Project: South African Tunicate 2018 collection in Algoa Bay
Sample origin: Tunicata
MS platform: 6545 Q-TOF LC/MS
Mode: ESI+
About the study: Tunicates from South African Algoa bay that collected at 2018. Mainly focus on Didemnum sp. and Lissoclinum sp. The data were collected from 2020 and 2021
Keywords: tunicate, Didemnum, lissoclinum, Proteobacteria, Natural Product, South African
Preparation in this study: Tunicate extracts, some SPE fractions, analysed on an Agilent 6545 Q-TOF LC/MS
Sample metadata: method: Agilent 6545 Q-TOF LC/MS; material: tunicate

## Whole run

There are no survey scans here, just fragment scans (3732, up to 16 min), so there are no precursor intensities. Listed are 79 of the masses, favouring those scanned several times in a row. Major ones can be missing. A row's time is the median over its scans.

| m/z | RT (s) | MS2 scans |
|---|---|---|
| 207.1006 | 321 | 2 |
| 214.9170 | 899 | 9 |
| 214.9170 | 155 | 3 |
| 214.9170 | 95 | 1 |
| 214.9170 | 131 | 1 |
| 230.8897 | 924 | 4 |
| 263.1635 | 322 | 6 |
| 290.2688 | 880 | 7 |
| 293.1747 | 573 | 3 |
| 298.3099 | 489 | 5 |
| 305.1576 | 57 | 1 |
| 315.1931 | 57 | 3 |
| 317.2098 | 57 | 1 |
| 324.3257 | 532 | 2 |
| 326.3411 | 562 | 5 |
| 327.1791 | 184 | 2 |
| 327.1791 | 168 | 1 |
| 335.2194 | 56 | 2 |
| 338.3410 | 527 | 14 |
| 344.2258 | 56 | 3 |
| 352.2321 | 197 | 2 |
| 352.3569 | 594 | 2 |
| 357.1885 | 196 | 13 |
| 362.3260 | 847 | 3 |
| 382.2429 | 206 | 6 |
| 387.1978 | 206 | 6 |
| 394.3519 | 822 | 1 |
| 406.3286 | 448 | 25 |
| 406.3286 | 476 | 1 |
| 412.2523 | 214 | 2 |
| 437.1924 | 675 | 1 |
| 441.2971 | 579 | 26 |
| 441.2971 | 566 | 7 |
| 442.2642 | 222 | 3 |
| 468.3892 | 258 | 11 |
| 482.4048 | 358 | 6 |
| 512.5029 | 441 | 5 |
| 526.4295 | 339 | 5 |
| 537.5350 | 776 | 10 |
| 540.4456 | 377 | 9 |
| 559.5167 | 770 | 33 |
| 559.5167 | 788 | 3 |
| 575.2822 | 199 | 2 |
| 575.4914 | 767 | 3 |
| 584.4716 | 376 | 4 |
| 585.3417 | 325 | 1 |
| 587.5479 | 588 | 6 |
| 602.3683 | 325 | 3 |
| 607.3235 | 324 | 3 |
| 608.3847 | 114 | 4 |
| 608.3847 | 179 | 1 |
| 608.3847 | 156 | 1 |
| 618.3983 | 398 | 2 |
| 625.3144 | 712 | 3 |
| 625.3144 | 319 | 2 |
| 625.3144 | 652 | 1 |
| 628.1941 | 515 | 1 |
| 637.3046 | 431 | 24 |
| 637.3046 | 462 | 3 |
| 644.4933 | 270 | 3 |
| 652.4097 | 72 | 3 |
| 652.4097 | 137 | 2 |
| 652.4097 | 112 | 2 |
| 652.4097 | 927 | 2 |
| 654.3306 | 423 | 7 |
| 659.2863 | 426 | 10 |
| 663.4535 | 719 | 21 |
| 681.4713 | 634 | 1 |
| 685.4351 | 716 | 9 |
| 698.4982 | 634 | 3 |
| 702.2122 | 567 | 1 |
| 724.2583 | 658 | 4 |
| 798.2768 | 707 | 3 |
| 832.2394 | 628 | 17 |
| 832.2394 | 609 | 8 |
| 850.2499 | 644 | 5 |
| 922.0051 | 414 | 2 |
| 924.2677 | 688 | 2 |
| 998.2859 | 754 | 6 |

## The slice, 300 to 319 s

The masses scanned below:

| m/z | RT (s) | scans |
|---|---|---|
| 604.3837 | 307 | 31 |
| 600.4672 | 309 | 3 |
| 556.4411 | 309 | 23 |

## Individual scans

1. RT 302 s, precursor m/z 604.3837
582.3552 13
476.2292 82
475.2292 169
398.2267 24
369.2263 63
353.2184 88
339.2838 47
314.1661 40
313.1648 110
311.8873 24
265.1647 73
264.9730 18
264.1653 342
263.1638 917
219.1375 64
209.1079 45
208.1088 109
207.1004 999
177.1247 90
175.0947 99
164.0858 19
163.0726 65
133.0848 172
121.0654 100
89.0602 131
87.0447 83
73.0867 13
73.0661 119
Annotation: Assigned ions: 263.1638 C16H23O3+, 207.1004 C12H15O3+. [M+NH4]+ of C34H50O8, probably Cc1cc(CCC(=O)OCCOCCOCCOC(=O)CCc2cc(C)c(O)c(C(C)(C)C)c2)cc(C(C)(C)C)c1O.
Candidates for C34H50O8 [M+NH4]+, with the chance of each: Cc1cc(CCC(=O)OCCOCCOCCOC(=O)CCc2cc(C)c(O)c(C(C)(C)C)c2)cc(C(C)(C)C)c1O, p=0.71; Cc1cc(O)c(C(C)(C)C)cc1CCC(=O)OCCOCCOCCOC(=O)CCc1cc(C(C)(C)C)c(O)cc1C, p=0.05; something else, p=0.24

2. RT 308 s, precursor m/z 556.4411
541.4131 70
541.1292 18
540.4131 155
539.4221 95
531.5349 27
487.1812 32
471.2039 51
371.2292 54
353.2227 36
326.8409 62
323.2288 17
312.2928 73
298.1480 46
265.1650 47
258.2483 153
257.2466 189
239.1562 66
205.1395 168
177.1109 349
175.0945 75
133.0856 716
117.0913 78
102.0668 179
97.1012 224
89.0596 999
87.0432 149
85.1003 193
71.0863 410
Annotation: Assigned product ions: 133.0856 C6H13O3+, 97.1012 C7H13+, 89.0596 C4H9O2+, 71.0863 C5H11+. C28H62NO9+; most likely C28H58O9 as [M+NH4]+. No structure assigned.
Candidates for C28H58O9 [M+NH4]+, with the chance of each: Octaethylene glycol monododecyl ether, CCCCCCCCCCCCOCCOCCOCCOCCOCCOCCOCCOCCO, p=0.50; CCCCCCOCCOCCOCCOCCOCCOCCOCCOCCOCCCCCC, p=0.03; something else, p=0.47

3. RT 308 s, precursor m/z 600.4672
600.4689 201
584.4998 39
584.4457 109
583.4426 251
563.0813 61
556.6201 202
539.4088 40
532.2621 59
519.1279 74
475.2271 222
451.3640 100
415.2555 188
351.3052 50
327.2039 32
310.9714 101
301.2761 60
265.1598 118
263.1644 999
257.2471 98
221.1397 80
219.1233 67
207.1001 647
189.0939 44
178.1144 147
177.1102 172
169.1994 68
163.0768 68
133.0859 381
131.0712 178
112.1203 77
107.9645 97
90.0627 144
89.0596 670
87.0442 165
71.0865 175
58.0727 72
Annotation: Precursor loses NH3 to 583.4426. [M+NH4]+ of C30H62O10; a weak lead is Polidocanol, CCCCCCCCCCCCOCCOCCOCCOCCOCCOCCOCCOCCOCCO or something close to it. This scan alone may not settle the call.

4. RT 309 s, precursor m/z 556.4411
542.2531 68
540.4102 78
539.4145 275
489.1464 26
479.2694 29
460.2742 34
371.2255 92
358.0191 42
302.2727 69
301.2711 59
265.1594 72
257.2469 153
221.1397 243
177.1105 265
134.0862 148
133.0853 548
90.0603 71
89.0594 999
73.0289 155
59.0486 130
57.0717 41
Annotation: Fragment formulas: 539.4145 C28H59O9+, 133.0853 C6H13O3+, 89.0594 C4H9O2+, 73.0289 C3H5O2+. Composition C28H62NO9+; not identified further. Likely class: Organooxygen compounds.

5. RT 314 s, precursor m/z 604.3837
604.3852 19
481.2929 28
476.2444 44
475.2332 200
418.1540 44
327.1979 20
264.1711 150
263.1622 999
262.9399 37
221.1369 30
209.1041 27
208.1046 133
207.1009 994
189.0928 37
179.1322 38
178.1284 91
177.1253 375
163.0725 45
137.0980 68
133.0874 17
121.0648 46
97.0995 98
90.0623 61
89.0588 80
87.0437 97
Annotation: Ion formula probably C34H54NO8+. This scan alone may not settle the call.

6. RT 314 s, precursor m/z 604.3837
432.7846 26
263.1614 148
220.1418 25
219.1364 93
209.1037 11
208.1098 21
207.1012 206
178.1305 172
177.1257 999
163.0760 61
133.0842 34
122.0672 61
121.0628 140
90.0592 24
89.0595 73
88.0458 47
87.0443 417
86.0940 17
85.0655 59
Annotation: Ion formula probably C34H54NO8+. This scan alone may not settle the call.

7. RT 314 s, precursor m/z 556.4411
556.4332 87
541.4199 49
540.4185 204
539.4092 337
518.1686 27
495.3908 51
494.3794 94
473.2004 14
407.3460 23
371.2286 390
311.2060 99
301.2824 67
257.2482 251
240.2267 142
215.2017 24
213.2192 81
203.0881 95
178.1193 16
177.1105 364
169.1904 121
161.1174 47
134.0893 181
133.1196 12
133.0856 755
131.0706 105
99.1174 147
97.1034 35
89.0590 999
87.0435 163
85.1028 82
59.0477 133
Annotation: Assigned product ions: 133.0856 C6H13O3+, 89.0590 C4H9O2+. C28H62NO9+; most likely C28H58O9 as [M+NH4]+. No structure assigned.
Candidates for C28H58O9 [M+NH4]+, with the chance of each: Octaethylene glycol monododecyl ether, CCCCCCCCCCCCOCCOCCOCCOCCOCCOCCOCCOCCO, p=0.50; something else, p=0.50

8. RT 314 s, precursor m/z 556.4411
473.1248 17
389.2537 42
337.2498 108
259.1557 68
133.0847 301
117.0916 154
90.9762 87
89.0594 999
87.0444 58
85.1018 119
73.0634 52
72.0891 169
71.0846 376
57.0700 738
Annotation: Peaks explained: 117.0916 C6H13O2+, 89.0594 C4H9O2+, 87.0444 C4H7O2+, 85.1018 C6H13+, 71.0846 C5H11+, 57.0700 C4H9+. Likely Octaethylene glycol monododecyl ether, CCCCCCCCCCCCOCCOCCOCCOCCOCCOCCOCCOCCO or a close isomer (C28H58O9, [M+NH4]+).

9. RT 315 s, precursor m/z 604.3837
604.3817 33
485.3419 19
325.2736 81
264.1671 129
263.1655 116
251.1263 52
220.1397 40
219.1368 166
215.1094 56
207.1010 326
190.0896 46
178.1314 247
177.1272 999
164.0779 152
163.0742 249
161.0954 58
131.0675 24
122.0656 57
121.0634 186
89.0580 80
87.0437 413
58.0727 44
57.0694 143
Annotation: Fragment formulas: 263.1655 C16H23O3+, 219.1368 C14H19O2+, 207.1010 C12H15O3+, 177.1272 C12H17O+, 87.0437 C4H7O2+, 57.0694 C4H9+. [M+NH4]+ of C34H50O8, probably Cc1cc(CCC(=O)OCCOCCOCCOC(=O)CCc2cc(C)c(O)c(C(C)(C)C)c2)cc(C(C)(C)C)c1O.
Candidates for C34H50O8 [M+NH4]+, with the chance of each: Cc1cc(CCC(=O)OCCOCCOCCOC(=O)CCc2cc(C)c(O)c(C(C)(C)C)c2)cc(C(C)(C)C)c1O, p=0.82; something else, p=0.18

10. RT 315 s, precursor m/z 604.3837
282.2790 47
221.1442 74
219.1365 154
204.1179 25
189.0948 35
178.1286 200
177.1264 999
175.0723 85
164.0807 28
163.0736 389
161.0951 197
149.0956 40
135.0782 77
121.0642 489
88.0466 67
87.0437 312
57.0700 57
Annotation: [M+NH4]+ of C34H50O8; best candidate, uncertain: Cc1cc(CCC(=O)OCCOCCOCCOC(=O)CCc2cc(C)c(O)c(C(C)(C)C)c2)cc(C(C)(C)C)c1O. Likely class: Benzene and substituted derivatives. This scan alone may not settle the call.
Candidates for C34H50O8 [M+NH4]+, with the chance of each: Cc1cc(CCC(=O)OCCOCCOCCOC(=O)CCc2cc(C)c(O)c(C(C)(C)C)c2)cc(C(C)(C)C)c1O, p=0.65; Cc1cc(O)c(C(C)(C)C)cc1CCC(=O)OCCOCCOCCOC(=O)CCc1cc(C(C)(C)C)c(O)cc1C, p=0.03; CCCCc1cc(CCC(=O)OCCOCCOCCOC(=O)CCc2cc(C)c(O)c(CCCC)c2)cc(C)c1O, p=0.03; something else, p=0.29

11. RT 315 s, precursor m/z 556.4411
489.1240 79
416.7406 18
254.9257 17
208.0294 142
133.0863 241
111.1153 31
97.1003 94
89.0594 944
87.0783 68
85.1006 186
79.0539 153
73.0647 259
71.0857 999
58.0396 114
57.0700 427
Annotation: Likely Octaethylene glycol monododecyl ether, CCCCCCCCCCCCOCCOCCOCCOCCOCCOCCOCCOCCO or a close isomer (C28H58O9, [M+NH4]+). Likely class: Organooxygen compounds.

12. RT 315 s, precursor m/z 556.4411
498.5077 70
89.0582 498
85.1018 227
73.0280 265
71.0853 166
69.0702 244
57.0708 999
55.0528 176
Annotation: [M+NH4]+ of C28H58O9; a weak lead is Octaethylene glycol monododecyl ether, CCCCCCCCCCCCOCCOCCOCCOCCOCCOCCOCCOCCO or something close to it. Likely class: Organooxygen compounds. This scan alone may not settle the call.

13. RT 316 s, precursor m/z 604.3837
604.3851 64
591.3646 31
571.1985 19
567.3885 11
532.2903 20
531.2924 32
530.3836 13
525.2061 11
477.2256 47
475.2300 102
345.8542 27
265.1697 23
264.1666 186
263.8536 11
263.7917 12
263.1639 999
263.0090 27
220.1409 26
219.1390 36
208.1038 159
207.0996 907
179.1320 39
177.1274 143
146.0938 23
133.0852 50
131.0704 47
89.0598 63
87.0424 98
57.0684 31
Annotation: Ion formula probably C34H54NO8+. This scan alone may not settle the call.

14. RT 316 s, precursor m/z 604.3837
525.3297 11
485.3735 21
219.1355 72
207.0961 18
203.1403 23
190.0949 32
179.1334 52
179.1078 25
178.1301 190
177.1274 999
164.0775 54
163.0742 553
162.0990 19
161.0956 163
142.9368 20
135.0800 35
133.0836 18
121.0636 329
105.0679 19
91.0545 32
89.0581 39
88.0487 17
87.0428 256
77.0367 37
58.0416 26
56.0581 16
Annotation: Composition C34H54NO8+; not identified further. This scan alone may not settle the call.

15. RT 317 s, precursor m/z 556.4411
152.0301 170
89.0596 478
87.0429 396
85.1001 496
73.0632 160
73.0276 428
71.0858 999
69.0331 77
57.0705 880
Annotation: Assigned ions: 71.0858 C5H11+, 57.0705 C4H9+. Likely Octaethylene glycol monododecyl ether, CCCCCCCCCCCCOCCOCCOCCOCCOCCOCCOCCOCCO or a close isomer (C28H58O9, [M+NH4]+). Likely class: Organooxygen compounds.

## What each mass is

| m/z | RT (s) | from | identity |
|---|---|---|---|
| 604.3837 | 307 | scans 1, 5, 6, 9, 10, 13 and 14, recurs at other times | likely Cc1cc(CCC(=O)OCCOCCOCCOC(=O)CCc2cc(C)c(O)c(C(C)(C)C)c2)cc(C(C)(C)C)c1O, C34H50O8 [M+NH4]+, usually a lab contaminant (perhaps background, or a peak's tail) |
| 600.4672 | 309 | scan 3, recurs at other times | tentatively Polidocanol or an isomer, C30H62O10 [M+NH4]+, usually a lab contaminant (perhaps background, or a peak's tail) |
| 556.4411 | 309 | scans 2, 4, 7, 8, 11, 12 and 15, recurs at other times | likely Octaethylene glycol monododecyl ether or an isomer, C28H58O9 [M+NH4]+, usually a lab contaminant (perhaps background, or a peak's tail) |